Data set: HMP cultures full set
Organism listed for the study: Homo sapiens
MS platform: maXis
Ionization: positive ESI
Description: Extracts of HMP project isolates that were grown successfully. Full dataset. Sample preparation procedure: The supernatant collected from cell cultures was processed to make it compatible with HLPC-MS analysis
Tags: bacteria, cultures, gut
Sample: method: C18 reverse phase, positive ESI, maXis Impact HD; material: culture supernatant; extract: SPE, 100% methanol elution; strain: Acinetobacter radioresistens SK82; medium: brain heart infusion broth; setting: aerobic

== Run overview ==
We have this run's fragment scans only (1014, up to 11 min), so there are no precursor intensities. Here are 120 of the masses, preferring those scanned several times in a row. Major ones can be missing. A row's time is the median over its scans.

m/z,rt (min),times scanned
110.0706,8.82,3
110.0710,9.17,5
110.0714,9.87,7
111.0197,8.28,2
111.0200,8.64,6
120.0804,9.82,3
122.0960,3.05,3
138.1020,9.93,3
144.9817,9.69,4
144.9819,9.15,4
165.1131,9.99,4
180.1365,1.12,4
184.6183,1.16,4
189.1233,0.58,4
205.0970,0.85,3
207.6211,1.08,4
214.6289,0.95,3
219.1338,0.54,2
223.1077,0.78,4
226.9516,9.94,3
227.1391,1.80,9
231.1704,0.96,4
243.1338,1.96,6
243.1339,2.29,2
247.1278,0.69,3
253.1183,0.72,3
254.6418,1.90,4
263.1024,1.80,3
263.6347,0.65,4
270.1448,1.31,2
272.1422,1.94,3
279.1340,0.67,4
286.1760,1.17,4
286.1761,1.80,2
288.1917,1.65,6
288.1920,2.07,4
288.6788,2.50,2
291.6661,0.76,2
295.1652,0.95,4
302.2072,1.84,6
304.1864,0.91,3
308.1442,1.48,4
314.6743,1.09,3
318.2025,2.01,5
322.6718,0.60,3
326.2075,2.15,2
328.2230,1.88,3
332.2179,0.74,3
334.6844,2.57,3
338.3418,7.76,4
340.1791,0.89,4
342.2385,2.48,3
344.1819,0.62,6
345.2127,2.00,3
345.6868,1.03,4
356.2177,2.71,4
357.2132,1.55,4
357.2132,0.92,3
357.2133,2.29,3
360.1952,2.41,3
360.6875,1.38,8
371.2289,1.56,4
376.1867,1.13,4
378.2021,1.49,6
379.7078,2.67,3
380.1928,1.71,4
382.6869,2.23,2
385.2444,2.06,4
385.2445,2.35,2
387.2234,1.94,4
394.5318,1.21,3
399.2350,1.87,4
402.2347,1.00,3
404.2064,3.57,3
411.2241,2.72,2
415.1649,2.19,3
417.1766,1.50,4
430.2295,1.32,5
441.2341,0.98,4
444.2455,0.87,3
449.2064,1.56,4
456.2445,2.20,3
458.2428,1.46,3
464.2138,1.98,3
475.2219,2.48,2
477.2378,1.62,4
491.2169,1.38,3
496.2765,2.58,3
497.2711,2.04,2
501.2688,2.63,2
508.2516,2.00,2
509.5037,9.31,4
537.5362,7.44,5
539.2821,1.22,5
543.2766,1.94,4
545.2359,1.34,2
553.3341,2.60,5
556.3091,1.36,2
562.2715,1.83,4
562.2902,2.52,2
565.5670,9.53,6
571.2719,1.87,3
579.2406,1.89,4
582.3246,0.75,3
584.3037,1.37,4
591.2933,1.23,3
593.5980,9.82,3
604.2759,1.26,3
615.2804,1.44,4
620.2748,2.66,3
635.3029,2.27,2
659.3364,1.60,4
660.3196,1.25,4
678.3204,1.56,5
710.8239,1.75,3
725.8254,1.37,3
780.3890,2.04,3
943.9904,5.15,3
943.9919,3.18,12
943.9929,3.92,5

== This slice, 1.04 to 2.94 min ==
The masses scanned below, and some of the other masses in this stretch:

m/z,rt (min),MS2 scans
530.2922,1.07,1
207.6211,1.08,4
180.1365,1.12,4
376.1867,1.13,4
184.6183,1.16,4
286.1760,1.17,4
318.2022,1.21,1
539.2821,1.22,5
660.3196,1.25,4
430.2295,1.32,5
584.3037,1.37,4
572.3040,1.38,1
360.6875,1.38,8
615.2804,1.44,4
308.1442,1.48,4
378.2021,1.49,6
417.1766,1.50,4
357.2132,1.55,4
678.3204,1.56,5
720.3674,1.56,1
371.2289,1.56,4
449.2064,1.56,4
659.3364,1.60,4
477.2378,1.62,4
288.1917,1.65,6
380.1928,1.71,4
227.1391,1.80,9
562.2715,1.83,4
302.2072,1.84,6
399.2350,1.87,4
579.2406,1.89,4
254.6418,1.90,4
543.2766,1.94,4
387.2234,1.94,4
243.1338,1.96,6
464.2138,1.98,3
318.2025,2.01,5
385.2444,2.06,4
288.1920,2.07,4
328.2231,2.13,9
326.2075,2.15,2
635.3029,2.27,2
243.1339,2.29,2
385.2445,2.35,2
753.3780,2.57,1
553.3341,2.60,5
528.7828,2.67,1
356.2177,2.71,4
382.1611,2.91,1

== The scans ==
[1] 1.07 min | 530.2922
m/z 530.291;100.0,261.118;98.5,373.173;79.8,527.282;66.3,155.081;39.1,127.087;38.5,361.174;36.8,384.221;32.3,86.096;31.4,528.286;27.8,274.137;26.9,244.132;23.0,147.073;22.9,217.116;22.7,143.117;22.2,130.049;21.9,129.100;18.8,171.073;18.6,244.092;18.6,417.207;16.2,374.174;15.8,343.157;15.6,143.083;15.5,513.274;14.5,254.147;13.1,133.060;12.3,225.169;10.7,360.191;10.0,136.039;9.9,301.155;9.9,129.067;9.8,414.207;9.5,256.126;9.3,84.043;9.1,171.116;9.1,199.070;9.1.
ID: Ion C22H40N7O8+, likely [M+H]+ of C22H39N7O8; structure open. This scan alone may not settle the call.
Peak assignments: 417.207: C16H29N6O7+; 414.207: C16H28N7O6+; 361.174: C19H25N2O5+; 360.191: C19H26N3O4+; 343.157: C9H23N6O8+; 261.118: C9H17N4O5+; 244.132: C15H18NO2+; 199.070: C8H11N2O4+; 171.116: C13H15+; 171.073: C5H9N5O2+•; 155.081: C7H11N2O2+; 143.117: C7H15N2O+; 136.039: C7H6NO2+; 133.060: C4H9N2O3+; 130.049: C5H8NO3+; 127.087: C6H11N2O+; 86.096: C5H12N+; 84.043: C4H6NO+
Ranked candidates for C22H39N7O8 [M+H]+: CCC(C)C(N)C(=O)NCC(=O)NC(C(=O)NC(CC(N)=O)C(=O)NC(CCC(N)=O)C(=O)O)C(C)C, p=0.13; not listed, p=0.87

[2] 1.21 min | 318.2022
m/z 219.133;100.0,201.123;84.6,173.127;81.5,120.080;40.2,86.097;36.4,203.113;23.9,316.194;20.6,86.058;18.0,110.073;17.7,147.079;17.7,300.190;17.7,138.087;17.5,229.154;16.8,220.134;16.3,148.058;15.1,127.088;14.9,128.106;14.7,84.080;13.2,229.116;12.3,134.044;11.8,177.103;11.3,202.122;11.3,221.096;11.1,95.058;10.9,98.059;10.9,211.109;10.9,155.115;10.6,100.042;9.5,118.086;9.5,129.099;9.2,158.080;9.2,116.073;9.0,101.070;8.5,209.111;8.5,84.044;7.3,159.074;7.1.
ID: Ion C14H28N3O5+, likely [M+H]+ of C14H27N3O5; structure open.
Peak assignments: 300.190: C14H26N3O4+; 229.154: C11H21N2O3+; 229.116: C10H17N2O4+; 219.133: C9H19N2O4+; 209.111: C7H17N2O5+; 202.122: C13H16NO+; 201.123: C9H17N2O3+; 173.127: C8H17N2O2+; 158.080: C7H12NO3+; 147.079: C10H11O+; 138.087: C3H12N3O3+; 134.044: C4H8NO4+; 128.106: C7H14NO+; 120.080: C8H10N+; 118.086: C5H12NO2+; 101.070: C4H9N2O+; 98.059: C5H8NO+; 86.097: C5H12N+; 84.080: C5H10N+; 84.044: C4H6NO+
Ranked candidates for C14H27N3O5 [M+H]+: Ser-Leu-Val, CC(C)CC(NC(=O)C(N)CO)C(=O)NC(C(=O)O)C(C)C, p=0.18; Ser-Ile-Val, CCC(C)C(NC(=O)C(N)CO)C(=O)NC(C(=O)O)C(C)C, p=0.13; Thr-Val-Val, CC(C)C(NC(=O)C(NC(=O)C(N)C(C)O)C(C)C)C(=O)O, p=0.06; not listed, p=0.63

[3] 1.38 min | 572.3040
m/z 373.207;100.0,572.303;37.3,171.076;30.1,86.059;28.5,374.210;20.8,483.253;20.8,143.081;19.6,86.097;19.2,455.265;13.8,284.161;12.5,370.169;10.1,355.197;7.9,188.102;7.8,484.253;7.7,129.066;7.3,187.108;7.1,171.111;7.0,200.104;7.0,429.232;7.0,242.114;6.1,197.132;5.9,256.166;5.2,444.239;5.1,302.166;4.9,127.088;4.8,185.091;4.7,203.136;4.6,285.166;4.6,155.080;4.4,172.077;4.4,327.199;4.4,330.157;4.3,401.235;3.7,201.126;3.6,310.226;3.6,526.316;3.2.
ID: By mass alone: 86.097 C5H12N+, 86.059 C4H8NO+.

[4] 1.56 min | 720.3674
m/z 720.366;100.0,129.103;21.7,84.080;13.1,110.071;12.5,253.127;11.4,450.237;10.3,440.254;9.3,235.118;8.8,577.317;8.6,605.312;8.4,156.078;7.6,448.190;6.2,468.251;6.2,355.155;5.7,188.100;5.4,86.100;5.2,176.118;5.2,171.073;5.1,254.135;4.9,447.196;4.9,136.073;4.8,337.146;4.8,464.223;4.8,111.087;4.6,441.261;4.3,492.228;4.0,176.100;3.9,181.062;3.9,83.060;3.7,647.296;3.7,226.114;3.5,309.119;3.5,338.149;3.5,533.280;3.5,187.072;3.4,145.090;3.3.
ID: By mass alone: 129.103 C6H13N2O+, 84.080 C5H10N+, 83.060 C4H7N2+.

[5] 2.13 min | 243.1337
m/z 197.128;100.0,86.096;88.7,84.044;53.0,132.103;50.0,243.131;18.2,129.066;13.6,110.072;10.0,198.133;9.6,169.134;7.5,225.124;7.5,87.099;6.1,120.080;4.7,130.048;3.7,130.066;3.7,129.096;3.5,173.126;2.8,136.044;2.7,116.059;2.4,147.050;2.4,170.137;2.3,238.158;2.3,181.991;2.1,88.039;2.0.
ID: Ion C11H19N2O4+, likely [M+H]+ of C11H18N2O4; structure open. Class: Carboxylic acids and derivatives.
Peak assignments: 243.131: precursor; 225.124: C11H17N2O3+; 197.128: C10H17N2O2+; 169.134: C9H17N2O+; 132.103: C6H14NO2+; 129.066: C5H9N2O2+; 120.080: C8H10N+; 86.096: C5H12N+; 84.044: C4H6NO+
Ranked candidates for C11H18N2O4 [M+H]+: 3-(5-butan-2-yl-3,6-dioxopiperazin-2-yl)propanoic acid, CCC(C)C1NC(=O)C(CCC(=O)O)NC1=O, p=0.07; PyroglutamylIsoleucine, CCC(C)C(NC(=O)C1CCC(=O)N1)C(=O)O, p=0.06; Pyroglutamylleucine, CC(C)CC(NC(=O)C1CCC(=O)N1)C(=O)O, p=0.05; not listed, p=0.82

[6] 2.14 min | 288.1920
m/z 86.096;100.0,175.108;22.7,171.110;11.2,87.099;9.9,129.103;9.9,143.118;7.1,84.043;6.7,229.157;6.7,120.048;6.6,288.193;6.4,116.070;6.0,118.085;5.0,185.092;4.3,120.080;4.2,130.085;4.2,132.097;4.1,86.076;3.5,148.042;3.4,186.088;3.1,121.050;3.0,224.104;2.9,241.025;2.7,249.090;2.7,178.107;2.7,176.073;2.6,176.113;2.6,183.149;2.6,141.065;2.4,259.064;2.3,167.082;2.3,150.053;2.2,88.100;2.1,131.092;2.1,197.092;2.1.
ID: Ion C13H26N3O4+, likely [M+H]+ of C13H25N3O4; structure open.
Peak assignments: 288.193: precursor; 185.092: C8H13N2O3+; 175.108: C7H15N2O3+; 143.118: C7H15N2O+; 130.085: C6H12NO2+; 129.103: C6H13N2O+; 120.080: C8H10N+; 118.085: C5H12NO2+; 116.070: C5H10NO2+; 86.096: C5H12N+
Ranked candidates for C13H25N3O4 [M+H]+: Leu-Gly-Val, CC(C)CC(N)C(=O)NCC(=O)NC(C(=O)O)C(C)C, p=0.28; Ile-Gly-Val, CCC(C)C(N)C(=O)NCC(=O)NC(C(=O)O)C(C)C, p=0.17; not listed, p=0.55

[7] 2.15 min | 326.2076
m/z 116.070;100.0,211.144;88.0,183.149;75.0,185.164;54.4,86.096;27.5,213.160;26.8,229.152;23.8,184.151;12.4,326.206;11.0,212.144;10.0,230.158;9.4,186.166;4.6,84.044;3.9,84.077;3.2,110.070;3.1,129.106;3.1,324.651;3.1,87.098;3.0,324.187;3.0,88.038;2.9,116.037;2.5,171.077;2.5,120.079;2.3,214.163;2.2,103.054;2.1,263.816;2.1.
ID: Ion C16H28N3O4+, likely [M+H]+ of C16H27N3O4; structure open.
Peak assignments: 326.206: precursor; 229.152: C11H21N2O3+; 213.160: C11H21N2O2+; 212.144: C15H18N+; 211.144: C11H19N2O2+; 185.164: C10H21N2O+; 183.149: C10H19N2O+; 116.070: C5H10NO2+; 86.096: C5H12N+
Ranked candidates for C16H27N3O4 [M+H]+: Pro-Ile-Pro, CCC(C)C(NC(=O)C1CCCN1)C(=O)N1CCCC1C(=O)O, p=0.22; Pro-Leu-Pro, CC(C)CC(NC(=O)C1CCCN1)C(=O)N1CCCC1C(=O)O, p=0.11; Ile-Pro-Pro, CCC(C)C(N)C(=O)N1CCCC1C(=O)N1CCCC1C(=O)O, p=0.07; not listed, p=0.60

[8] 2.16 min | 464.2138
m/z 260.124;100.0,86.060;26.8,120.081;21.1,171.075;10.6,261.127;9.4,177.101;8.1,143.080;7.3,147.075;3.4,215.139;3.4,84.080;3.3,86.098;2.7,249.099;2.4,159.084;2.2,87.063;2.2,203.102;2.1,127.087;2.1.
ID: Ion C21H30N5O7+, likely [M+H]+ of C21H29N5O7; structure open.
Peak assignments: 260.124: C10H18N3O5+; 171.075: C7H11N2O3+; 120.081: C8H10N+; 86.060: C4H8NO+
Ranked candidates for C21H29N5O7 [M+H]+: CC(NC(=O)CNC(=O)C1CC(O)CN1C(=O)C(Cc1ccccc1)NC(=O)CN)C(=O)O (in silico), p=0.22; not listed, p=0.78

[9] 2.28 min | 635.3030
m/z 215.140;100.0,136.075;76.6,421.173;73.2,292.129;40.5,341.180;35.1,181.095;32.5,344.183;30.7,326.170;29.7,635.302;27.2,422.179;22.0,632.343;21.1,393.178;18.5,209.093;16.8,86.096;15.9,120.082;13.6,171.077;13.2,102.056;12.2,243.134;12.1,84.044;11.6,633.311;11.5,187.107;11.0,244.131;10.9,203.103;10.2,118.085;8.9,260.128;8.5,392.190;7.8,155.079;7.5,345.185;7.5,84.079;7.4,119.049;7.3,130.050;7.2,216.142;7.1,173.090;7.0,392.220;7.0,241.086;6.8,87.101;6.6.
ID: Ion C29H43N6O10+, likely [M+H]+ of C29H42N6O10; structure open. Class: Carboxylic acids and derivatives.
Peak assignments: 635.302: precursor; 421.173: C19H25N4O7+; 392.220: C25H30NO3+; 326.170: C15H24N3O5+; 292.129: C14H18N3O4+; 260.128: C15H18NO3+; 241.086: C15H13O3+; 215.140: C13H17N3+•; 209.093: C10H13N2O3+; 187.107: C8H15N2O3+; 171.077: C7H11N2O3+; 136.075: C8H10NO+; 130.050: C5H8NO3+; 120.082: C8H10N+; 119.049: C8H7O+; 118.085: C5H12NO2+; 102.056: C4H8NO2+; 86.096: C5H12N+; 84.079: C5H10N+; 84.044: C4H6NO+
Ranked candidates for C29H42N6O10 [M+H]+: CC(C)C(NC(=O)C1CCCN1C(=O)C(CCC(=O)O)NC(=O)C(CCC(N)=O)NC(=O)C(N)Cc1ccc(O)cc1)C(=O)O (in silico), p=0.23; not listed, p=0.77

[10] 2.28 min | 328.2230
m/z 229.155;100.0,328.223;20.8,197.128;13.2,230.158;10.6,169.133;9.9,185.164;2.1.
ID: Ion C16H30N3O4+, likely [M+H]+ of C16H29N3O4; structure open.
Peak assignments: 328.223: precursor; 229.155: C11H21N2O3+; 197.128: C10H17N2O2+; 169.133: C9H17N2O+
Ranked candidates for C16H29N3O4 [M+H]+: Diprotin B, CC(C)CC(NC(=O)C1CCCN1C(=O)C(N)C(C)C)C(=O)O, p=0.50; CCC(C)C(NC(=O)C1CCCN1C(=O)C(N)C(C)C)C(=O)O, p=0.31; not listed, p=0.19

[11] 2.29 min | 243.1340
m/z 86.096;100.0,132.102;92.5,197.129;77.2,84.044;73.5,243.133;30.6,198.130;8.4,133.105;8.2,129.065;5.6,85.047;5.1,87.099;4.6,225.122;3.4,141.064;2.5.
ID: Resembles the [M+H]+ spectrum of Pyroglutamylvaline (CC(C)C(NC(=O)C1CCC(=O)N1)C(=O)O, m/z 229.1183); the precursor differs by +CH2. 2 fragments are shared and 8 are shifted. Likely C11H18N2O4, observed as [M+H]+. Likely change: one more CH2 (methylated form or homolog). Treat the relationship as a lead only.
Peak assignments: 243.133: precursor; 225.122: C11H17N2O3+; 197.129: C10H17N2O2+; 132.102: C6H14NO2+; 129.065: C5H9N2O2+; 86.096: C5H12N+; 84.044: C4H6NO+

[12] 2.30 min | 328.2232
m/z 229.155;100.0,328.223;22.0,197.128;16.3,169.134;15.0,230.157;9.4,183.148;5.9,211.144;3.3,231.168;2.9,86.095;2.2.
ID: Ion C16H30N3O4+, likely [M+H]+ of C16H29N3O4; structure open.
Peak assignments: 328.223: precursor; 229.155: C11H21N2O3+; 197.128: C10H17N2O2+; 183.148: C10H19N2O+; 169.134: C9H17N2O+
Ranked candidates for C16H29N3O4 [M+H]+: Diprotin B, CC(C)CC(NC(=O)C1CCCN1C(=O)C(N)C(C)C)C(=O)O, p=0.50; CCC(C)C(NC(=O)C1CCCN1C(=O)C(N)C(C)C)C(=O)O, p=0.31; not listed, p=0.19

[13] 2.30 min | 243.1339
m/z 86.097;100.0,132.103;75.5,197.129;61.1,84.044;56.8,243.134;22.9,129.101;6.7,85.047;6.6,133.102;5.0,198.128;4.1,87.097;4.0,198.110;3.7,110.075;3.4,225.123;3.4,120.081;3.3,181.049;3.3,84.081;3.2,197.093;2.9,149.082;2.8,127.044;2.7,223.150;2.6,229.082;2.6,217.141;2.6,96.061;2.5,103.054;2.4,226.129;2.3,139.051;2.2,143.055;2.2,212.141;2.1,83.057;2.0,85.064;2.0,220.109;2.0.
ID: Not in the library, but it fragments like Pyroglutamylvaline (CC(C)C(NC(=O)C1CCC(=O)N1)C(=O)O) offset by +14.0157 = +CH2. (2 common, 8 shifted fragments) Ion C11H19N2O4+, neutral C11H18N2O4. Most simply one more CH2 (methylated form or homolog), position undetermined. Treat the relationship as a lead only.
Peak assignments: 243.134: precursor; 225.123: C11H17N2O3+; 197.129: C10H17N2O2+; 133.102: C10H13+; 132.103: C6H14NO2+; 86.097: C5H12N+; 84.081: C5H10N+; 84.044: C4H6NO+

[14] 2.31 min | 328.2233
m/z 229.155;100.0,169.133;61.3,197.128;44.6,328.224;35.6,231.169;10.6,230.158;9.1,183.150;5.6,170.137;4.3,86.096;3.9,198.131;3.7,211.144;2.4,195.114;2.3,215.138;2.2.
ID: Ion C16H30N3O4+, likely [M+H]+ of C16H29N3O4; structure open.
Peak assignments: 328.224: precursor; 231.169: C11H23N2O3+; 229.155: C11H21N2O3+; 197.128: C10H17N2O2+; 183.150: C10H19N2O+; 169.133: C9H17N2O+
Ranked candidates for C16H29N3O4 [M+H]+: Diprotin B, CC(C)CC(NC(=O)C1CCCN1C(=O)C(N)C(C)C)C(=O)O, p=0.44; CCC(C)C(NC(=O)C1CCCN1C(=O)C(N)C(C)C)C(=O)O, p=0.30; not listed, p=0.26

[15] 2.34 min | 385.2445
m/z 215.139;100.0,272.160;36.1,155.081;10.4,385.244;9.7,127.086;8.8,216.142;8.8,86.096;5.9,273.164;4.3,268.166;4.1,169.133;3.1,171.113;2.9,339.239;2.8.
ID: Ion C18H33N4O5+, likely [M+H]+ of C18H32N4O5; structure open. Class: Polypeptides.
Peak assignments: 385.244: precursor; 272.160: C12H22N3O4+; 268.166: C13H22N3O3+; 215.139: C10H19N2O3+; 155.081: C7H11N2O2+; 127.086: C6H11N2O+; 86.096: C5H12N+
Ranked candidates for C18H32N4O5 [M+H]+: CCC(C)C(N)C(=O)NCC(=O)N1CCCC1C(=O)NC(C(=O)O)C(C)C (in silico), p=0.11; CC(C)CC(N)C(=O)NCC(=O)N1CCCC1C(=O)NC(C(=O)O)C(C)C (in silico), p=0.11; not listed, p=0.78

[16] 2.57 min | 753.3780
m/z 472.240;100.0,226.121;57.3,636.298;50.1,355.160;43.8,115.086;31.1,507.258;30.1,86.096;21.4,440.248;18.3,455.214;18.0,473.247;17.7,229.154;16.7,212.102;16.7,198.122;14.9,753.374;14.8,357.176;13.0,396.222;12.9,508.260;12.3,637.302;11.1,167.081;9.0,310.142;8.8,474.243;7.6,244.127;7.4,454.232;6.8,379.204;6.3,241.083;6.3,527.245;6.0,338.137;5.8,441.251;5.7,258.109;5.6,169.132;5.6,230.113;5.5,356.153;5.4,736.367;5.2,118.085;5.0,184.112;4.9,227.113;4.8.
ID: Ion C33H53N8O12+, likely [M+H]+ of C33H52N8O12; structure open.
Peak assignments: 753.374: precursor; 454.232: C25H32N3O5+; 241.083: C11H9N6O+; 229.154: C11H21N2O3+; 212.102: C9H14N3O3+; 198.122: C9H16N3O2+; 184.112: C13H14N+; 169.132: C9H17N2O+; 167.081: C8H11N2O2+; 118.085: C5H12NO2+; 115.086: C5H11N2O+; 86.096: C5H12N+

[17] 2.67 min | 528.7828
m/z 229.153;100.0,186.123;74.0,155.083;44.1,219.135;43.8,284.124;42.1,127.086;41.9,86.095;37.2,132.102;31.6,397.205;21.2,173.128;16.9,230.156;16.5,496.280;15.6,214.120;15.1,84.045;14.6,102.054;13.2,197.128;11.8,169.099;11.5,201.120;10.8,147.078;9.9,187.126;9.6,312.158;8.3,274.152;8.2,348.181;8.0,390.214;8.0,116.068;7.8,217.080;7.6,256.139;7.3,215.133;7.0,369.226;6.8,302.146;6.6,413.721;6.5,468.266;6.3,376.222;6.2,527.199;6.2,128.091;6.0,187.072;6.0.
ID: By mass alone: 102.054 C4H8NO2+, 86.095 C5H12N+, 84.045 C4H6NO+.

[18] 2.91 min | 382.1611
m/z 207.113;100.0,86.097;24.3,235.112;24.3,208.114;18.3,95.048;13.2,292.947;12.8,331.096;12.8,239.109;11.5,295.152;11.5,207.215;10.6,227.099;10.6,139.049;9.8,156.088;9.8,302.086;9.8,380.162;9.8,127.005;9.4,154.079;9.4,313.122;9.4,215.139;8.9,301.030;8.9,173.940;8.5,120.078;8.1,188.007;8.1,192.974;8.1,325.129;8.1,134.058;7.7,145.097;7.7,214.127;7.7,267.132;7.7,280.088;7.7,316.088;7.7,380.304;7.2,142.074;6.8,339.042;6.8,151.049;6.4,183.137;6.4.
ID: By mass alone: 139.049 C6H7N2O2+, 86.097 C5H12N+.

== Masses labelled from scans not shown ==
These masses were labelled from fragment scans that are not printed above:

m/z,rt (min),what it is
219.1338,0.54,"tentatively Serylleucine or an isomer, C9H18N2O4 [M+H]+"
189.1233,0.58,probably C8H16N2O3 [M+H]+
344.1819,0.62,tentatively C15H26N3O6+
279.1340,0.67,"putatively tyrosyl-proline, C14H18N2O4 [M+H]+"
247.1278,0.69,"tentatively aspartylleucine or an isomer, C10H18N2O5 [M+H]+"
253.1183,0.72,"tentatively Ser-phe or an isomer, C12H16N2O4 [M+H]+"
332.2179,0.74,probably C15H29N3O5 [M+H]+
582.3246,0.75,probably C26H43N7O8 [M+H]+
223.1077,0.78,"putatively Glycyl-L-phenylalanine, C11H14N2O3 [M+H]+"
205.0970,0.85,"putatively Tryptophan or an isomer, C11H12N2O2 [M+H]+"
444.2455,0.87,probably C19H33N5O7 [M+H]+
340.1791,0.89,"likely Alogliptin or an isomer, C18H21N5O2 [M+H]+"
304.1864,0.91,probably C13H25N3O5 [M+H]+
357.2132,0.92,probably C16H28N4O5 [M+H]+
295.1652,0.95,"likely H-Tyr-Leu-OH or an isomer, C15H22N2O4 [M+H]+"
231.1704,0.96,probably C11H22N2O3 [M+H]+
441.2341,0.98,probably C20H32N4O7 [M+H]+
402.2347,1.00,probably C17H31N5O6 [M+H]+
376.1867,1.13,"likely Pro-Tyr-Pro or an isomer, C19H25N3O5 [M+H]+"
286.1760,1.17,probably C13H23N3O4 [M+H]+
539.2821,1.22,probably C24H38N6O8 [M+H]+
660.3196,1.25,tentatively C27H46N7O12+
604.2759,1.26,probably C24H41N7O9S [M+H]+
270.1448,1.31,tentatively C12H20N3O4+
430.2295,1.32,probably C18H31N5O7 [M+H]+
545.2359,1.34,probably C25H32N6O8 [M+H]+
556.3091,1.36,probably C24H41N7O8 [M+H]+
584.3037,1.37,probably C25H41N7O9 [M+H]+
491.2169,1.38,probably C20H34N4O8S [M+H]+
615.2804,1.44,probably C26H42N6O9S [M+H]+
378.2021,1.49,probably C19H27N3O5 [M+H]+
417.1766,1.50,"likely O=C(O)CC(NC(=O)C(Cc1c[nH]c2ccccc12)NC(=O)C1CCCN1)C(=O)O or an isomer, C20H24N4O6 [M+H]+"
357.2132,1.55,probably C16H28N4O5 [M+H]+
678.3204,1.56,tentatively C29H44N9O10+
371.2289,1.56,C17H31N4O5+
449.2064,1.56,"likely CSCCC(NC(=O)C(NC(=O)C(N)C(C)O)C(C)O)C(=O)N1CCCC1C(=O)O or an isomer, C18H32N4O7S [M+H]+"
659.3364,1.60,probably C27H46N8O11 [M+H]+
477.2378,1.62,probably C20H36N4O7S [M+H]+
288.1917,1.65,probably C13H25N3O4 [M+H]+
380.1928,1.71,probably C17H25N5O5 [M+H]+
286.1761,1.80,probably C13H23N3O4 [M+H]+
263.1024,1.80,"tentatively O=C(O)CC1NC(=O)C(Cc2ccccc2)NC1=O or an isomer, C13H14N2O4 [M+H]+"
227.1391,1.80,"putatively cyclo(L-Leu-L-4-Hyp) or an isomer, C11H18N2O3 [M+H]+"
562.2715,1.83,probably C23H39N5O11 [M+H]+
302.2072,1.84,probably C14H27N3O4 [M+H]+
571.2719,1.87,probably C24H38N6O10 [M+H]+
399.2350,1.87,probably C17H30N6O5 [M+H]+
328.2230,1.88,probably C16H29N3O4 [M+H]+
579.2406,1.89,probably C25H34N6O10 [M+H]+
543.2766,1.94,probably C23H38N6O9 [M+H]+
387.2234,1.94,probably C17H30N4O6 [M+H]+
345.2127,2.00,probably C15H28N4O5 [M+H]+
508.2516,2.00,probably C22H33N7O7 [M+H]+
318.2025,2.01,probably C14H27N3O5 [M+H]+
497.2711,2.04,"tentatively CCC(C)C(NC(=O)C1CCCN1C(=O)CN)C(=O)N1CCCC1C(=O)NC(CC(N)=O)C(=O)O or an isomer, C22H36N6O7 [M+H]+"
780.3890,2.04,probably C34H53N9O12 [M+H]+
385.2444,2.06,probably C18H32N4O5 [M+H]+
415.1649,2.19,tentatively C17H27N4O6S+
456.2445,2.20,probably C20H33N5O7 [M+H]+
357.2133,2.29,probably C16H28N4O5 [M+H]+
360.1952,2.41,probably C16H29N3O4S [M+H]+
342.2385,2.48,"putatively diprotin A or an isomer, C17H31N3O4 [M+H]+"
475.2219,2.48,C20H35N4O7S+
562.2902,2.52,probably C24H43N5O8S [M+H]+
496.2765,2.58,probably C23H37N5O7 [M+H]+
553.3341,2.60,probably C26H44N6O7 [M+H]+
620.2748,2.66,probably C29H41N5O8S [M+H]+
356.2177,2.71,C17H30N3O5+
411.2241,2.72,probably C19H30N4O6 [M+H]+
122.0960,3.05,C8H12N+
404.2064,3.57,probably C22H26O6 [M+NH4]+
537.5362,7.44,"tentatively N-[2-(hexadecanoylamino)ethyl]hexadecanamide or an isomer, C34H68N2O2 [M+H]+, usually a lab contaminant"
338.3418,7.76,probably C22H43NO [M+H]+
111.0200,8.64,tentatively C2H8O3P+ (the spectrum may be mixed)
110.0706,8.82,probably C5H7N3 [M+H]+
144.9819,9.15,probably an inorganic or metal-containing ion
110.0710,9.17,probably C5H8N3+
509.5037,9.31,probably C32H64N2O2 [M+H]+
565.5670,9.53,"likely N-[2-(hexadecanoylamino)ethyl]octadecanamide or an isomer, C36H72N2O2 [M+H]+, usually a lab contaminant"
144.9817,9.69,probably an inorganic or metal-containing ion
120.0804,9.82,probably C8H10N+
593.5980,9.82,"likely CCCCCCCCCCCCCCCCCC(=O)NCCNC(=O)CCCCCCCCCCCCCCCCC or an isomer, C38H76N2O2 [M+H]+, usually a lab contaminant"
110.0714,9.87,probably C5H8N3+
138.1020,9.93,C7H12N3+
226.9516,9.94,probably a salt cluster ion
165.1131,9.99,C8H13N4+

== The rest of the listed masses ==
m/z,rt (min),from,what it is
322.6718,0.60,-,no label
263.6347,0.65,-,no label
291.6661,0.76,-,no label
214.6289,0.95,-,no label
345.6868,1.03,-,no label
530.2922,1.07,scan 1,probably C22H39N7O8 [M+H]+
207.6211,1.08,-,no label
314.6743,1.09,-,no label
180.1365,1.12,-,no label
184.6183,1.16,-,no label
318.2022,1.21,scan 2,probably C14H27N3O5 [M+H]+
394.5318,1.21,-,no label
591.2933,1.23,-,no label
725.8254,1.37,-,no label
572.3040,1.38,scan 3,no label
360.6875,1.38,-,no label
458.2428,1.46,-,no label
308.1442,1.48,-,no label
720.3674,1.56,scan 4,no label
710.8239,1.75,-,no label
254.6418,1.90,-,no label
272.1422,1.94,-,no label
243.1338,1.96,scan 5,probably C11H18N2O4 [M+H]+
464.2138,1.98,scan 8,probably C21H29N5O7 [M+H]+
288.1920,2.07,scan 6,probably C13H25N3O4 [M+H]+
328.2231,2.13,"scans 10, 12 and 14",probably C16H29N3O4 [M+H]+
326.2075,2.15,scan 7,probably C16H27N3O4 [M+H]+
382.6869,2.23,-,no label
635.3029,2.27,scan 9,probably C29H42N6O10 [M+H]+
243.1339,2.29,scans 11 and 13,probably C11H18N2O4 [M+H]+
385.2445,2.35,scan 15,probably C18H32N4O5 [M+H]+
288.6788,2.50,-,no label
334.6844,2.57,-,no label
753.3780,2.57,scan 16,probably C33H52N8O12 [M+H]+
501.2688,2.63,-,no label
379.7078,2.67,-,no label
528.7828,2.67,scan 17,no label
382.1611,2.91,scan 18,no label
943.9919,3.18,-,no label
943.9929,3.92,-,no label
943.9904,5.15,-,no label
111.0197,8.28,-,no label